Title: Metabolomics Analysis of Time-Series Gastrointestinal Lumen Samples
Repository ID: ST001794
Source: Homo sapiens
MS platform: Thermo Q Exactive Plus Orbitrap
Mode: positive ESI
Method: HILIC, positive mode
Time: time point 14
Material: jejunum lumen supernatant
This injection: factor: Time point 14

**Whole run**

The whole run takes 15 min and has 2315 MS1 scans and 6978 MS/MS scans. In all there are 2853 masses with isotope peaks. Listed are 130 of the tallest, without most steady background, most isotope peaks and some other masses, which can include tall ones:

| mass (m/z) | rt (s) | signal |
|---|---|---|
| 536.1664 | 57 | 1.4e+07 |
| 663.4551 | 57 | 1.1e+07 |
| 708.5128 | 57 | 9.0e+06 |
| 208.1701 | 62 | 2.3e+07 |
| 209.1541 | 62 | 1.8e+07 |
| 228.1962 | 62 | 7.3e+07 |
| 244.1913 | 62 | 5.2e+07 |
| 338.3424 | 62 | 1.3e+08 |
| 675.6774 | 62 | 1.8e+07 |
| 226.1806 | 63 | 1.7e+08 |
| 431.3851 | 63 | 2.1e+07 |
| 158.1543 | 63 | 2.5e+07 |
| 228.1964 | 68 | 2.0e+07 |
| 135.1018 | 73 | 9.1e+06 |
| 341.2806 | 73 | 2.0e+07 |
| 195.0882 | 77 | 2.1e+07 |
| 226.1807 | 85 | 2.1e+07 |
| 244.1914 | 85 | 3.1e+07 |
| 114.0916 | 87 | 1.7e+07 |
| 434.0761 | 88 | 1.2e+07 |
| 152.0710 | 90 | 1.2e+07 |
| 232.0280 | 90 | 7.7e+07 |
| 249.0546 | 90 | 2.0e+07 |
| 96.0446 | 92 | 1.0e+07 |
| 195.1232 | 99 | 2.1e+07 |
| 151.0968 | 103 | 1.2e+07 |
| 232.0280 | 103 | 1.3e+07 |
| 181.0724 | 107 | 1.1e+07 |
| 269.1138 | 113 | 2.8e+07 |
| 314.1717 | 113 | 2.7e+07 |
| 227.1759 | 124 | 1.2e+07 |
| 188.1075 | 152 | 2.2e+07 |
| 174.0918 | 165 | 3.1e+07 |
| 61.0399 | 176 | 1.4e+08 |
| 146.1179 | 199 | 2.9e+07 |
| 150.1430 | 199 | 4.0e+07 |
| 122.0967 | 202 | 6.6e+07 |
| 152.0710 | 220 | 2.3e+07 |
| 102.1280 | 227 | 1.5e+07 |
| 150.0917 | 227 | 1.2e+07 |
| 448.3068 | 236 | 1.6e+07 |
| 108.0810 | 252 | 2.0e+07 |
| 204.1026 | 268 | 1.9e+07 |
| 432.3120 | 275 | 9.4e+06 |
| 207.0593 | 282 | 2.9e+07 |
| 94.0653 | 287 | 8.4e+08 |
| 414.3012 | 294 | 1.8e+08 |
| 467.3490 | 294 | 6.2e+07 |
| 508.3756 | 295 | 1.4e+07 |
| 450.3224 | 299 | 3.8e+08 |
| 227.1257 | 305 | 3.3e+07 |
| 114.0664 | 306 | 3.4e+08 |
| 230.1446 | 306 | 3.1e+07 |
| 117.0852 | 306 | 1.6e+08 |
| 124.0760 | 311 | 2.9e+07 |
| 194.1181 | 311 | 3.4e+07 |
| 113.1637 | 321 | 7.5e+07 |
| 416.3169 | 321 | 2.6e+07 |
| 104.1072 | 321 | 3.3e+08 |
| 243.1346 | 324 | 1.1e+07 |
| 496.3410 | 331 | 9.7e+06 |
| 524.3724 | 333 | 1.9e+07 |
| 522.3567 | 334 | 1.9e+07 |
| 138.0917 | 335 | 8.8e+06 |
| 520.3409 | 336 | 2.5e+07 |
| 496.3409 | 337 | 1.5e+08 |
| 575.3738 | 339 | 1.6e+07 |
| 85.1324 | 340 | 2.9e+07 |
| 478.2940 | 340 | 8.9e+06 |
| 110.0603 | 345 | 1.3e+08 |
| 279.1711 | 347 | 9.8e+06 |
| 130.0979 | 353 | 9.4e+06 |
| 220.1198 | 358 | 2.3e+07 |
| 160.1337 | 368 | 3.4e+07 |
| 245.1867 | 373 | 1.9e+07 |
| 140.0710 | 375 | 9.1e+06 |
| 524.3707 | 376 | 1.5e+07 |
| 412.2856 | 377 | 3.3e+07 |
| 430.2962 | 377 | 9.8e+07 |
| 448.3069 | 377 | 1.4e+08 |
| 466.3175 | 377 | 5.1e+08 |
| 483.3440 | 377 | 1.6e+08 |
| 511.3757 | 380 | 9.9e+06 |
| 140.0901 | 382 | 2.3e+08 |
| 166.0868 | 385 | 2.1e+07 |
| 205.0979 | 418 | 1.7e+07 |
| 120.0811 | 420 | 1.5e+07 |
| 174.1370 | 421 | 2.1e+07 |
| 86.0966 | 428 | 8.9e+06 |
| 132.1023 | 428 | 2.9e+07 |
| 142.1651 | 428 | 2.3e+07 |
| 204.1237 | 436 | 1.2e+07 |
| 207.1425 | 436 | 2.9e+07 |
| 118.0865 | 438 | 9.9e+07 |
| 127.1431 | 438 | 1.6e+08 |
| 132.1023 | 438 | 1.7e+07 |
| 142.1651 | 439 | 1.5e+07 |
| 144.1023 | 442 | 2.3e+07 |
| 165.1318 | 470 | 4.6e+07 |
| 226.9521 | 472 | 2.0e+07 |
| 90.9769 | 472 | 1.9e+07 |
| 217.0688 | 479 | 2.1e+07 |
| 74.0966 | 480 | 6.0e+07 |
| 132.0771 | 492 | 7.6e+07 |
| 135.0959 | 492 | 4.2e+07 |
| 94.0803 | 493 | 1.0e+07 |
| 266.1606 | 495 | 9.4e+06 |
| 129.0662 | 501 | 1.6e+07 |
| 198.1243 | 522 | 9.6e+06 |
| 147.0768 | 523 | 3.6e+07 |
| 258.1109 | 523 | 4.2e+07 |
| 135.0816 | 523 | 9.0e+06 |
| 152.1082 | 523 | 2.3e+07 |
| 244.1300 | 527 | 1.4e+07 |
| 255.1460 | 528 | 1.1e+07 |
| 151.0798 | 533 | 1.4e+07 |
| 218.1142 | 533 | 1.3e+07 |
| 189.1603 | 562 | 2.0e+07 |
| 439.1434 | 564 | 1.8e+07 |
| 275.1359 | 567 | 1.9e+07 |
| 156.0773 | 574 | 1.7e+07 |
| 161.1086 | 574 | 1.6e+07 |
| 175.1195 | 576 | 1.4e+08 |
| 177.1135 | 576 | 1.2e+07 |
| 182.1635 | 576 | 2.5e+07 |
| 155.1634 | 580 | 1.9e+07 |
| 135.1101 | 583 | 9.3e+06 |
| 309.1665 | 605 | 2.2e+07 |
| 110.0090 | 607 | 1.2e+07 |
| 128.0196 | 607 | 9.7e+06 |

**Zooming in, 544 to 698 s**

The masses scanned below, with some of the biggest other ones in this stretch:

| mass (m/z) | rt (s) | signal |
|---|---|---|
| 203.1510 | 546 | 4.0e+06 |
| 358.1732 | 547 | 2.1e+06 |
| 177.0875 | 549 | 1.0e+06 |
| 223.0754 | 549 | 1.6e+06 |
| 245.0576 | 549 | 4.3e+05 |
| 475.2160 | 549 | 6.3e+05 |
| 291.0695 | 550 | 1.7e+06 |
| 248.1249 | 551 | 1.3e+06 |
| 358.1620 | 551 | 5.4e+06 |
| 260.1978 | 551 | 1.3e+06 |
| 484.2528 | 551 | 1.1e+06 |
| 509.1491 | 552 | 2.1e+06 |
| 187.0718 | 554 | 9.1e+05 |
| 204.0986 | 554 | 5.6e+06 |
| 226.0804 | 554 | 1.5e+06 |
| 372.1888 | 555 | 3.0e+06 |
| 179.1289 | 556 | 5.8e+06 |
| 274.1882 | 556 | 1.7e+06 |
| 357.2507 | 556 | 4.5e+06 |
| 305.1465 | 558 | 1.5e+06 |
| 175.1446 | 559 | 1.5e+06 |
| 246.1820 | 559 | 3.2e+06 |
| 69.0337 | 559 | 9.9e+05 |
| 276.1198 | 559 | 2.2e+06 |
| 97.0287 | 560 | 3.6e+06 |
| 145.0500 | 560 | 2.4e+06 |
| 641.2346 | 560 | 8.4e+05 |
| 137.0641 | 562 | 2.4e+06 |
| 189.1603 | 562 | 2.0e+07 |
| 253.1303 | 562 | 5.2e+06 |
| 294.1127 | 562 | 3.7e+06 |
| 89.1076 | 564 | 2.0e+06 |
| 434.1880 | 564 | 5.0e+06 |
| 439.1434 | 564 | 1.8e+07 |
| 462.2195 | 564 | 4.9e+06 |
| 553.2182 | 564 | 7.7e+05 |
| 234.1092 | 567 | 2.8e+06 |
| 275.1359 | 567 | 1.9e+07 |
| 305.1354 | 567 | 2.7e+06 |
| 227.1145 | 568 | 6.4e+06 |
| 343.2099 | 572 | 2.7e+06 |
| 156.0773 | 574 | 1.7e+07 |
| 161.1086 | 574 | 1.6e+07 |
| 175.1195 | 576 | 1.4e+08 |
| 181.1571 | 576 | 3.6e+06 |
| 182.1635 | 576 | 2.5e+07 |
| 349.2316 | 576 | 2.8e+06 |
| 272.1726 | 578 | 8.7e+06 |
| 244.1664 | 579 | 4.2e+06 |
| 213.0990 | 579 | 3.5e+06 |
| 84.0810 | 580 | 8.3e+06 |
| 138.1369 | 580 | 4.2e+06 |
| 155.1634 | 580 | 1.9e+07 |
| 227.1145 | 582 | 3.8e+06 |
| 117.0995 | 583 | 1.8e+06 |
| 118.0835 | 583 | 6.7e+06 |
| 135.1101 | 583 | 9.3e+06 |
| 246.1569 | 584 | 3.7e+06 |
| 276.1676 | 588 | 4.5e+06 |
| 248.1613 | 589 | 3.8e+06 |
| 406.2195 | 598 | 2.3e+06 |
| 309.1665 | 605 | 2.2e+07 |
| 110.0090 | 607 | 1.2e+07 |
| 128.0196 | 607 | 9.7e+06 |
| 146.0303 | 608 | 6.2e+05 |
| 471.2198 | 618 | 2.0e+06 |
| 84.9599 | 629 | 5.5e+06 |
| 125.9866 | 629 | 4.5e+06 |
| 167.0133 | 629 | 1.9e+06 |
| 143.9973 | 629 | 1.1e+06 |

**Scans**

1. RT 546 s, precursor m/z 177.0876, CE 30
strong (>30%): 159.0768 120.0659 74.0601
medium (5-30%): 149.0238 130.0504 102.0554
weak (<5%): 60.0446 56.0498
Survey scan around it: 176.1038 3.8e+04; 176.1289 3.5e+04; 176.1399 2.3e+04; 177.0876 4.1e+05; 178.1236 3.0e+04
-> Likely Glycyl-dl-threonine, CC(O)C(NC(=O)CN)C(=O)O or a close isomer (C6H12N2O4, [M+H]+). Confidence 0.75. Likely class: Carboxylic acids and derivatives.
Fragment ions: 159.0768 C6H11N2O3+ | 130.0504 C5H8NO3+ | 120.0659 C4H10NO3+ | 102.0554 C4H8NO2+ | 74.0601 C3H8NO+ | 60.0446 C2H6NO+ | 56.0498 C3H6N+

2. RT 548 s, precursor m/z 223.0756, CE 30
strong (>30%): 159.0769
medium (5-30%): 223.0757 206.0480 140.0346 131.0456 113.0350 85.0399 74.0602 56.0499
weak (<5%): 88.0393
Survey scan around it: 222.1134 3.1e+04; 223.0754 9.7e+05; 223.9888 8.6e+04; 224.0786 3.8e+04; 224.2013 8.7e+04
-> Ion C7H15N2O4S+, likely [M+H]+ of C7H14N2O4S; structure open. Confidence 1.00. Likely class: Carboxylic acids and derivatives.
Possible structures for C7H14N2O4S [M+H]+ (probability): 0.17 2-[[(2S)-2-amino-4-methylsulfinylbutanoyl]amino]acetic acid, CS(=O)CCC(N)C(=O)NCC(=O)O (in silico) | 0.83 something else
Fragment ions: 223.0757 precursor | 206.0480 C7H12NO4S+ | 159.0769 C6H11N2O3+ | 140.0346 C6H6NO3+ | 131.0456 C4H7N2O3+ | 113.0350 C4H5N2O2+ | 88.0393 C3H6NO2+ | 85.0399 C3H5N2O+ | 74.0602 C3H8NO+ | 56.0499 C3H6N+

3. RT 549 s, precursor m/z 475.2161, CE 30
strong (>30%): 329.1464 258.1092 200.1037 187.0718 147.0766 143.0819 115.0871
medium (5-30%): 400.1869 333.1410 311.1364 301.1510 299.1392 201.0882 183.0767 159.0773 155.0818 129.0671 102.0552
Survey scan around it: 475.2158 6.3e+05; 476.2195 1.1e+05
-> Ion C18H31N6O9+, likely [M+H]+ of C18H30N6O9; structure open. Confidence 0.98. Likely class: Polypeptides.
Fragment ions: 333.1410 C12H21N4O7+ | 329.1464 C13H21N4O6+ | 311.1364 C13H19N4O5+ | 258.1092 C10H16N3O5+ | 200.1037 C8H14N3O3+ | 187.0718 C7H11N2O4+ | 183.0767 C8H11N2O3+ | 159.0773 C6H11N2O3+ | 155.0818 C7H11N2O2+ | 147.0766 C5H11N2O3+ | 143.0819 C6H11N2O2+ | 129.0671 C5H9N2O2+ | 115.0871 C5H11N2O+ | 102.0552 C4H8NO2+

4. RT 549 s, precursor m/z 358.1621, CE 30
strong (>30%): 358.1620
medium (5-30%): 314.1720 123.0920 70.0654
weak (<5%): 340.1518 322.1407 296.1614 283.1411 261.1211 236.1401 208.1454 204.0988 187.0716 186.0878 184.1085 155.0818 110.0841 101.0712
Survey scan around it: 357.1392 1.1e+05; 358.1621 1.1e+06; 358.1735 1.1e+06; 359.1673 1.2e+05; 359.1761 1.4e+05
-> The ion is C15H24N3O7+. Confidence 0.95.
Fragment ions: 358.1620 precursor | 340.1518 C15H22N3O6+ | 322.1407 C15H20N3O5+ | 314.1720 C14H24N3O5+ | 296.1614 C14H22N3O4+ | 236.1401 C12H18N3O2+ | 208.1454 C11H18N3O+ | 204.0988 C7H14N3O4+ | 187.0716 C7H11N2O4+ | 186.0878 C7H12N3O3+ | 184.1085 C8H14N3O2+ | 155.0818 C7H11N2O2+ | 123.0920 C7H11N2+ | 101.0712 C4H9N2O+ | 70.0654 C4H8N+

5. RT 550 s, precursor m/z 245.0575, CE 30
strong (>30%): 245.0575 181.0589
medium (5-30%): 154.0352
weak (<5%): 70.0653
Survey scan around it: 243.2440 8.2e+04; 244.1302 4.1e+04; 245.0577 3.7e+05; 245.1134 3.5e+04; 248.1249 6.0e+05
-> Comes out with scan 2, and together they fit one molecule, C7H14N2O4S, as [M+H]+ there and [M+Na]+ here. That would make the ion C7H14N2NaO4S+.
Fragment ions: 245.0575 precursor | 181.0589 C6H10N2NaO3+ | 70.0653 C4H8N+

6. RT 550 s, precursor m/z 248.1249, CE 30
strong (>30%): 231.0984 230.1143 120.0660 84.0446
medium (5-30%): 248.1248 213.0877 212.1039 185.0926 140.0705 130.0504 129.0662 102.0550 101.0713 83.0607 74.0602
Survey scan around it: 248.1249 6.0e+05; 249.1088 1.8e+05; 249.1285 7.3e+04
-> [M+H]+ of C9H17N3O5; a weak lead is Glutaminyl-threonine, CC(O)C(NC(=O)C(N)CCC(N)=O)C(=O)O or something close to it. Confidence 0.59. Likely class: Carboxylic acids and derivatives.
Fragment ions: 248.1248 precursor | 231.0984 C9H15N2O5+ | 230.1143 C9H16N3O4+ | 213.0877 C9H13N2O4+ | 212.1039 C9H14N3O3+ | 185.0926 C8H13N2O3+ | 140.0705 C7H10NO2+ | 130.0504 C5H8NO3+ | 129.0662 C5H9N2O2+ | 120.0660 C4H10NO3+ | 102.0550 C4H8NO2+ | 101.0713 C4H9N2O+ | 84.0446 C4H6NO+ | 83.0607 C4H7N2+ | 74.0602 C3H8NO+

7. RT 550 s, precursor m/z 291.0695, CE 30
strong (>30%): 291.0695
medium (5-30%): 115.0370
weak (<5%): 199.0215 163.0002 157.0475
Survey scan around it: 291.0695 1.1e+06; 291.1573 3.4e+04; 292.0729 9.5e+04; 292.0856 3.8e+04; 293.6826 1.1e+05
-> Ion C9H16NaO9+, likely [M+Na]+ of C9H16O9; structure open. Confidence 0.99.
Possible structures for C9H16O9 [M+Na]+ (probability): 0.09 O=C(O)C1OC(OCC(O)CO)C(O)C(O)C1O (in silico) | 0.08 O=C(O)C1OC(OC(CO)CO)C(O)C(O)C1O (in silico) | 0.83 something else
Fragment ions: 291.0695 precursor | 199.0215 C6H8NaO6+ | 157.0475 C5H10NaO4+ | 115.0370 C3H8NaO3+

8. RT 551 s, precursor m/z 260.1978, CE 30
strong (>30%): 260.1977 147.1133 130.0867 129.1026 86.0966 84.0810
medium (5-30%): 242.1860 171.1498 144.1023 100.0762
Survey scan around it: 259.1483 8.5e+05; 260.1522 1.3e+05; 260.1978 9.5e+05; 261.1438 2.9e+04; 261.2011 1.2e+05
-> Ion C12H26N3O3+, likely [M+H]+ of C12H25N3O3; structure open. Confidence 1.00. Likely class: Carboxylic acids and derivatives.
Possible structures for C12H25N3O3 [M+H]+ (probability): 0.20 isoleucyl-lysine, CCC(C)C(N)C(=O)NC(CCCCN)C(=O)O | 0.12 leucyllysine, CC(C)CC(N)C(=O)NC(CCCCN)C(=O)O | 0.68 something else
Fragment ions: 260.1977 precursor | 242.1860 C12H24N3O2+ | 171.1498 C9H19N2O+ | 147.1133 C6H15N2O2+ | 144.1023 C7H14NO2+ | 130.0867 C6H12NO2+ | 129.1026 C6H13N2O+ | 100.0762 C5H10NO+ | 86.0966 C5H12N+ | 84.0810 C5H10N+

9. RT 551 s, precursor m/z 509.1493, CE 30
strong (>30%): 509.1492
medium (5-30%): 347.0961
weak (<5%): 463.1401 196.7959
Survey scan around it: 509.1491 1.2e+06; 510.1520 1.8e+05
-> The ion is C18H30NaO15+. Confidence 0.90.
Fragment ions: 509.1492 precursor | 347.0961 C12H20NaO10+

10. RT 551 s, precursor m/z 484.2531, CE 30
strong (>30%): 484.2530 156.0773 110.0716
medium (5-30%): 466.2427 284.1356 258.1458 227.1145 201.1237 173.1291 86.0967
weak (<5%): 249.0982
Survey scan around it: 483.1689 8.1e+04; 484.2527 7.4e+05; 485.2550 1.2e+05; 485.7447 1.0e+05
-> Ion C20H34N7O7+, likely [M+H]+ of C20H33N7O7; structure open. Confidence 1.00. Likely class: Polypeptides.
Fragment ions: 484.2530 precursor | 466.2427 C20H32N7O6+ | 284.1356 C11H18N5O4+ | 258.1458 C11H20N3O4+ | 227.1145 C9H15N4O3+ | 201.1237 C9H17N2O3+ | 173.1291 C8H17N2O2+ | 156.0773 C6H10N3O2+ | 110.0716 C5H8N3+ | 86.0967 C5H12N+

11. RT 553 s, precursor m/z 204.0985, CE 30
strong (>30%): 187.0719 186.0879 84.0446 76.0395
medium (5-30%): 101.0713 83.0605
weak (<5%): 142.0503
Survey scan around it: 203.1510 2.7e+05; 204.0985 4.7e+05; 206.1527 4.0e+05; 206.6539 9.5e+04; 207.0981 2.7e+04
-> [M+H]+ of C7H13N3O4; a weak lead is NC(=O)CCC(N)C(=O)NCC(=O)O or something close to it. Confidence 0.64. Likely class: Carboxylic acids and derivatives.
Fragment ions: 187.0719 C7H11N2O4+ | 186.0879 C7H12N3O3+ | 142.0503 C6H8NO3+ | 101.0713 C4H9N2O+ | 84.0446 C4H6NO+ | 83.0605 C4H7N2+ | 76.0395 C2H6NO2+

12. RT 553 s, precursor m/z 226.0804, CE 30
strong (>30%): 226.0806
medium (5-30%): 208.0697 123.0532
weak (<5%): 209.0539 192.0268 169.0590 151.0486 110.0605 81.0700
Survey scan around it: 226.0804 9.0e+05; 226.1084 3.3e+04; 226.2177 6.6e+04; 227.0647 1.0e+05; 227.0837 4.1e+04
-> Comes out with scan 11, and the two masses fit one molecule, C7H13N3O4, as [M+H]+ there and [M+Na]+ here. So this ion is probably C7H13N3NaO4+.
Possible structures for C7H13N3O4 [M+Na]+ (probability): 0.23 Glycyl-L-glutamine, NCC(=O)NC(CCC(N)=O)C(=O)O | 0.19 NC(=O)CCC(N)C(=O)NCC(=O)O | 0.58 something else
Fragment ions: 226.0806 precursor | 209.0539 C7H10N2NaO4+ | 208.0697 C7H11N3NaO3+ | 169.0590 C5H10N2NaO3+ | 151.0486 C5H8N2NaO2+ | 123.0532 C4H8N2NaO+ | 110.0605 C6H8NO+ | 81.0700 C6H9+

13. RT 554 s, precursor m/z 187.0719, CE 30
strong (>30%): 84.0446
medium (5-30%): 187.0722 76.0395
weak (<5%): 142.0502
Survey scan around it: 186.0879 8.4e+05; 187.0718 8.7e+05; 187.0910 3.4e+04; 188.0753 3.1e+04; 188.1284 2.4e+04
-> Comes out with scan 11, and the two masses fit one molecule, C7H13N3O4, as [M+H]+ there and [M+H-NH3]+ here. That would make the ion C7H11N2O4+.
Fragment ions: 187.0722 precursor | 142.0502 C6H8NO3+ | 84.0446 C4H6NO+ | 76.0395 C2H6NO2+

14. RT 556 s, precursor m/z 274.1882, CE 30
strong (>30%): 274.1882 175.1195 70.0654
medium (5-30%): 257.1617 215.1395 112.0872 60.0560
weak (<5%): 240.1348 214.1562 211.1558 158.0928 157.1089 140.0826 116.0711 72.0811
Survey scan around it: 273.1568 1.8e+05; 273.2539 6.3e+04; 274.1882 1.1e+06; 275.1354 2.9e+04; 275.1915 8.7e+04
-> Ion C11H24N5O3+, likely [M+H]+ of C11H23N5O3; structure open. Confidence 0.99. Likely class: Carboxylic acids and derivatives.
Possible structures for C11H23N5O3 [M+H]+ (probability): 0.20 Arg-Val, CC(C)C(NC(=O)C(N)CCCNC(=N)N)C(=O)O | 0.80 something else
Fragment ions: 274.1882 precursor | 257.1617 C11H21N4O3+ | 215.1395 C10H19N2O3+ | 214.1562 C10H20N3O2+ | 211.1558 C10H19N4O+ | 175.1195 C6H15N4O2+ | 158.0928 C6H12N3O2+ | 157.1089 C6H13N4O+ | 140.0826 C6H10N3O+ | 116.0711 C5H10NO2+ | 112.0872 C5H10N3+ | 72.0811 C4H10N+ | 70.0654 C4H8N+

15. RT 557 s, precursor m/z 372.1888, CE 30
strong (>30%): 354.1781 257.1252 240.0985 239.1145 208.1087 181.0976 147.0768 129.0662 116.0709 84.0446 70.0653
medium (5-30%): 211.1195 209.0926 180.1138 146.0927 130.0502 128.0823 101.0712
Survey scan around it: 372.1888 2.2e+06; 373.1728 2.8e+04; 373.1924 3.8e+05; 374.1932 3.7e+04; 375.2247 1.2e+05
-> Ion C15H26N5O6+, likely [M+H]+ of C15H25N5O6; structure open. Confidence 1.00.
Possible structures for C15H25N5O6 [M+H]+ (probability): 0.14 Gln-Gln-Pro, NC(=O)CCC(N)C(=O)NC(CCC(N)=O)C(=O)N1CCCC1C(=O)O | 0.04 Gln-Pro-Gln, NC(=O)CCC(N)C(=O)N1CCCC1C(=O)NC(CCC(N)=O)C(=O)O | 0.82 something else
Fragment ions: 354.1781 C15H24N5O5+ | 257.1252 C10H17N4O4+ | 240.0985 C10H14N3O4+ | 239.1145 C10H15N4O3+ | 211.1195 C9H15N4O2+ | 209.0926 C10H13N2O3+ | 208.1087 C10H14N3O2+ | 181.0976 C9H13N2O2+ | 180.1138 C9H14N3O+ | 147.0768 C5H11N2O3+ | 146.0927 C5H12N3O2+ | 130.0502 C5H8NO3+ | 129.0662 C5H9N2O2+ | 128.0823 C5H10N3O+ | 116.0709 C5H10NO2+ | 101.0712 C4H9N2O+ | 84.0446 C4H6NO+ | 70.0653 C4H8N+

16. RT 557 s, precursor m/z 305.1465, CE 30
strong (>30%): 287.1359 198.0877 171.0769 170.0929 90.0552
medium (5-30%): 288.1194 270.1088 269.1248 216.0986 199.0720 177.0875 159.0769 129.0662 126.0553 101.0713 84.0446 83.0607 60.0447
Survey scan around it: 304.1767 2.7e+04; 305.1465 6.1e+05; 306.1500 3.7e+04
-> Ion C11H21N4O6+, likely [M+H]+ of C11H20N4O6; structure open. Confidence 1.00.
Possible structures for C11H20N4O6 [M+H]+ (probability): 0.44 Gln-Ser-Ala, CC(NC(=O)C(CO)NC(=O)C(N)CCC(N)=O)C(=O)O | 0.56 something else
Fragment ions: 288.1194 C11H18N3O6+ | 287.1359 C11H19N4O5+ | 270.1088 C11H16N3O5+ | 269.1248 C11H17N4O4+ | 216.0986 C8H14N3O4+ | 199.0720 C8H11N2O4+ | 198.0877 C8H12N3O3+ | 177.0875 C6H13N2O4+ | 171.0769 C7H11N2O3+ | 170.0929 C7H12N3O2+ | 159.0769 C6H11N2O3+ | 129.0662 C5H9N2O2+ | 126.0553 C6H8NO2+ | 101.0713 C4H9N2O+ | 90.0552 C3H8NO2+ | 84.0446 C4H6NO+ | 83.0607 C4H7N2+ | 60.0447 C2H6NO+

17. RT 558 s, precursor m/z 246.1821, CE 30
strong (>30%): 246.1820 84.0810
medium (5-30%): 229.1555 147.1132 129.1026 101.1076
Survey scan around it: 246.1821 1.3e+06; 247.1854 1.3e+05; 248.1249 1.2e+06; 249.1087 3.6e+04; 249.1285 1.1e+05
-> Ion C11H24N3O3+, likely [M+H]+ of C11H23N3O3; structure open. Confidence 0.99. Likely class: Carboxylic acids and derivatives.
Fragment ions: 246.1820 precursor | 229.1555 C11H21N2O3+ | 147.1132 C6H15N2O2+ | 129.1026 C6H13N2O+ | 101.1076 C5H13N2+ | 84.0810 C5H10N+

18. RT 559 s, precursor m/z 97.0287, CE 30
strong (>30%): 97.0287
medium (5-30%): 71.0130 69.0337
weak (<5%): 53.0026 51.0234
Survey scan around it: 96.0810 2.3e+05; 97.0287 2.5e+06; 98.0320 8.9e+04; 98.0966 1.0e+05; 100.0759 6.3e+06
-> The ion is C5H5O2+. Confidence 1.00.
Fragment ions: 97.0287 precursor | 71.0130 C3H3O2+ | 69.0337 C4H5O+ | 53.0026 C3HO+ | 51.0234 C4H3+

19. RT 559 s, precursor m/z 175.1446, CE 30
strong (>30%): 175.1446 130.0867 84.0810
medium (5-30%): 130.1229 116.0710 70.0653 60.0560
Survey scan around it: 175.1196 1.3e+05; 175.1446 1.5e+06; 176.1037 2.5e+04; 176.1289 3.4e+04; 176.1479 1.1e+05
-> Ion C8H19N2O2+, likely [M+H]+ of C8H18N2O2; structure open. Confidence 0.81. Likely class: Carboxylic acids and derivatives.
Possible structures for C8H18N2O2 [M+H]+ (probability): 0.38 N6,N6-Dimethyllysine, CN(C)CCCCC(N)C(=O)O | 0.05 2-amino-6-(ethylamino)hexanoic acid, CCNCCCCC(N)C(=O)O | 0.57 something else
Fragment ions: 175.1446 precursor | 130.1229 C7H16NO+ | 130.0867 C6H12NO2+ | 116.0710 C5H10NO2+ | 84.0810 C5H10N+ | 70.0653 C4H8N+

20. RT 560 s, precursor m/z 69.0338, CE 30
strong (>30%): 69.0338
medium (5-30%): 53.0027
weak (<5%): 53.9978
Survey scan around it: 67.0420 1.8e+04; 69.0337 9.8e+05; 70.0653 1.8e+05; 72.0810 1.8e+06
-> Comes out with scan 18, whose fragments include this mass, so it may be a piece broken off in the ion source. From this scan alone: The ion is C4H5O+. May be an in-source fragment. Confidence 0.90.
Fragment ions: 69.0338 precursor | 53.0027 C3HO+

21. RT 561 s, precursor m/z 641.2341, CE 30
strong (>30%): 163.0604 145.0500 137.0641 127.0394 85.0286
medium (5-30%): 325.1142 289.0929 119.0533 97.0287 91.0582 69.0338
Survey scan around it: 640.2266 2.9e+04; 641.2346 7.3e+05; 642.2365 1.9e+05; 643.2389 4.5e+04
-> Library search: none. No confident formula. Low-mass fragments fit 163.0604 C6H11O5+, 145.0500 C6H9O4+, 127.0394 C6H7O3+, 97.0287 C5H5O2+, 85.0286 C4H5O2+, 69.0338 C4H5O+. Commonly read as 163.0604 (hexose oxonium), though other structures fit.

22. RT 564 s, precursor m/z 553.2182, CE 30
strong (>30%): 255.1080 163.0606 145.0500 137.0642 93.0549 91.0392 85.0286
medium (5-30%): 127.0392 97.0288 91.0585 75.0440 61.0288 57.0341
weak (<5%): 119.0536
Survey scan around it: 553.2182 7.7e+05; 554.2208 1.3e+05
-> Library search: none. Ranked ion formulas (unconfirmed): C20H43O13P2+ 0.41. Low-mass fragments fit 163.0606 C6H11O5+, 145.0500 C6H9O4+, 127.0392 C6H7O3+, 97.0288 C5H5O2+, 93.0549 C3H9O3+, 91.0392 C3H7O3+, 85.0286 C4H5O2+, 75.0440 C3H7O2+, 61.0288 C2H5O2+, 57.0341 C3H5O+. Commonly read as 163.0606 (hexose oxonium), though other structures fit.

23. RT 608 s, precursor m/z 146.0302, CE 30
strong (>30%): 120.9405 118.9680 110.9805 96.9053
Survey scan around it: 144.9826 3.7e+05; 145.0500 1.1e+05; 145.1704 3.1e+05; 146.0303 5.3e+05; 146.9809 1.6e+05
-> Reads as inorganic or metal-containing ion. Confidence 0.65.

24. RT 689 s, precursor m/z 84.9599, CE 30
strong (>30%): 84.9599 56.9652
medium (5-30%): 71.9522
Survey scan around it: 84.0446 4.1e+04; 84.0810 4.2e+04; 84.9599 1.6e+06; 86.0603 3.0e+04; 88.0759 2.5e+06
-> Reads as inorganic or metal-containing ion. A better scan would help confirm this. Confidence 0.78.

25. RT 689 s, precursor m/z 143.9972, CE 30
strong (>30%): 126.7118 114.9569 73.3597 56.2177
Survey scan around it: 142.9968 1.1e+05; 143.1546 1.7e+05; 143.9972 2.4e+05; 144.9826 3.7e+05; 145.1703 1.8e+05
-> Reads as inorganic or metal-containing ion. A better scan would help confirm this. Confidence 0.78.

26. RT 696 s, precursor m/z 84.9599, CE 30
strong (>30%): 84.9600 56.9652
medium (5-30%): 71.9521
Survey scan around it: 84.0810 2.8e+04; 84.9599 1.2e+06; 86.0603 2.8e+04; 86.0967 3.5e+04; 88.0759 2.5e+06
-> Reads as inorganic or metal-containing ion. A better scan would help confirm this. Confidence 0.78.

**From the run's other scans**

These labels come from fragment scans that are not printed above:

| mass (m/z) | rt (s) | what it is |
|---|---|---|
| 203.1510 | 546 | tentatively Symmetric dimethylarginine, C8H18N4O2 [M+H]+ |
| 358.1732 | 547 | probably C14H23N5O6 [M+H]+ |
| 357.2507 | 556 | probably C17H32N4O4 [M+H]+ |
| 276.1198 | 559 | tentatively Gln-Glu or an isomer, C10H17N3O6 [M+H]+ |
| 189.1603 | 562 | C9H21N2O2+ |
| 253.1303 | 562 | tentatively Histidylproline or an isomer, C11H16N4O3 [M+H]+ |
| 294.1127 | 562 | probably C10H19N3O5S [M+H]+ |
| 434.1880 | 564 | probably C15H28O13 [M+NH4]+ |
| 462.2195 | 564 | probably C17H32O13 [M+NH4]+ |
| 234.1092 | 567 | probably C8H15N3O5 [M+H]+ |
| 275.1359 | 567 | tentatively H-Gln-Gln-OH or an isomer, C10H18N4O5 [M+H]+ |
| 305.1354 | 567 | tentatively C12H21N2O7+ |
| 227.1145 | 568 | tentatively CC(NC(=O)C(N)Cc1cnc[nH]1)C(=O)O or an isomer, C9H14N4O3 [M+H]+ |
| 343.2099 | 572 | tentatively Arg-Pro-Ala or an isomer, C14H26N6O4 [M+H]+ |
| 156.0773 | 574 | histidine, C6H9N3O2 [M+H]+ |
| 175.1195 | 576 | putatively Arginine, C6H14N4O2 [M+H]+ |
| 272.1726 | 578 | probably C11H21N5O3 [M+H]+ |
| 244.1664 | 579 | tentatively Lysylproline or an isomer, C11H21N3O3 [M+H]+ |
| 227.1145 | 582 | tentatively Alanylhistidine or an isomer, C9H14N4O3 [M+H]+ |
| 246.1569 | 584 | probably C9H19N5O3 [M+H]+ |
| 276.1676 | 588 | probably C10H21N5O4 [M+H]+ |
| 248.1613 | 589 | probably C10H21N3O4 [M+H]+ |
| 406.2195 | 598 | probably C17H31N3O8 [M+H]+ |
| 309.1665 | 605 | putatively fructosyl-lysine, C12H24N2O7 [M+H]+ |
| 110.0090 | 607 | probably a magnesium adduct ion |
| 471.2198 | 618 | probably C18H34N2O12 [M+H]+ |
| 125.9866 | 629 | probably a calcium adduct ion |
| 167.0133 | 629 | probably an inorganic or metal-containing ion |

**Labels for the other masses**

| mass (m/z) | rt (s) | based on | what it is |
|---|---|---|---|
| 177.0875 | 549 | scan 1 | likely Glycyl-dl-threonine or an isomer, C6H12N2O4 [M+H]+ |
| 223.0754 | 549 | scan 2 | probably C7H14N2O4S [M+H]+ |
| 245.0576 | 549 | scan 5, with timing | probably [M+Na]+ of the molecule that gives 223.0754 (C7H14N2O4S) |
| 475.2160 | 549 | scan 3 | probably C18H30N6O9 [M+H]+ |
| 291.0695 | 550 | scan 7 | probably C9H16O9 [M+Na]+ |
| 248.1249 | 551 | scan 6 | tentatively Glutaminyl-threonine or an isomer, C9H17N3O5 [M+H]+ |
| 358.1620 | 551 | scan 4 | C15H24N3O7+ |
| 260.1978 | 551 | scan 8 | probably C12H25N3O3 [M+H]+ |
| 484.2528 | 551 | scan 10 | probably C20H33N7O7 [M+H]+ |
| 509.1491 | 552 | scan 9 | C18H30NaO15+ |
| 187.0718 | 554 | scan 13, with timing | probably [M+H-NH3]+ of the molecule that gives 204.0986 (tentatively NC(=O)CCC(N)C(=O)NCC(=O)O or an isomer) |
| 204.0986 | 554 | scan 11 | tentatively NC(=O)CCC(N)C(=O)NCC(=O)O or an isomer, C7H13N3O4 [M+H]+ |
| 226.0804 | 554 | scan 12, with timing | probably [M+Na]+ of the molecule that gives 204.0986 (tentatively NC(=O)CCC(N)C(=O)NCC(=O)O or an isomer) |
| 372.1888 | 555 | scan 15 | probably C15H25N5O6 [M+H]+ |
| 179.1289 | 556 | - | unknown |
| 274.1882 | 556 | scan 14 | probably C11H23N5O3 [M+H]+ |
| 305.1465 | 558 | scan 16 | probably C11H20N4O6 [M+H]+ |
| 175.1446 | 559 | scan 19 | probably C8H18N2O2 [M+H]+ |
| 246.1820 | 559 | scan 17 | probably C11H23N3O3 [M+H]+ |
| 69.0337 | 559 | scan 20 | probably C4H5O+ |
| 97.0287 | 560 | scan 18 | C5H5O2+ |
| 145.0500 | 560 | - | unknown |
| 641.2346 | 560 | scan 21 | unknown |
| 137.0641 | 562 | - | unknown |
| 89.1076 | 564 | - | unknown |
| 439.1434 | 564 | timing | probably [M+Na]+ of the molecule that gives 434.1880 (C15H28O13) |
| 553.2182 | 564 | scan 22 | unknown |
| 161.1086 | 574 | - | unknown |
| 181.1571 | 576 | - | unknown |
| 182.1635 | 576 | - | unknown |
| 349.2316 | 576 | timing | probably [2M+H]+ of the molecule that gives 175.1195 (putatively Arginine) |
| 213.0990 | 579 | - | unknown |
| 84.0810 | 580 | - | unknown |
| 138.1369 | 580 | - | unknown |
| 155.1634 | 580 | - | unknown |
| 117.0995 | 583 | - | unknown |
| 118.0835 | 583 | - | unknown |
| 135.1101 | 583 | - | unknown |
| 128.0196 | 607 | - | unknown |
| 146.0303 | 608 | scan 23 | probably an inorganic or metal-containing ion |
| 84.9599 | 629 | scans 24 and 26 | probably an inorganic or metal-containing ion |
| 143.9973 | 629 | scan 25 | probably an inorganic or metal-containing ion |

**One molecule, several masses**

- At 549 s, 2 masses probably come from one molecule, C7H14N2O4S: 223.0754 [M+H]+ and 245.0576 [M+Na]+.
- At 554 s, 3 masses probably come from one molecule, tentatively NC(=O)CCC(N)C(=O)NCC(=O)O or an isomer (C7H13N3O4): 204.0986 [M+H]+, 226.0804 [M+Na]+ and 187.0718 [M+H-NH3]+.
- At 564 s, 2 masses probably come from one molecule, C15H28O13: 434.1880 [M+NH4]+ and 439.1434 [M+Na]+.
- At 576 s, 2 masses probably come from one molecule, putatively Arginine (C6H14N4O2): 175.1195 [M+H]+ and 349.2316 [2M+H]+.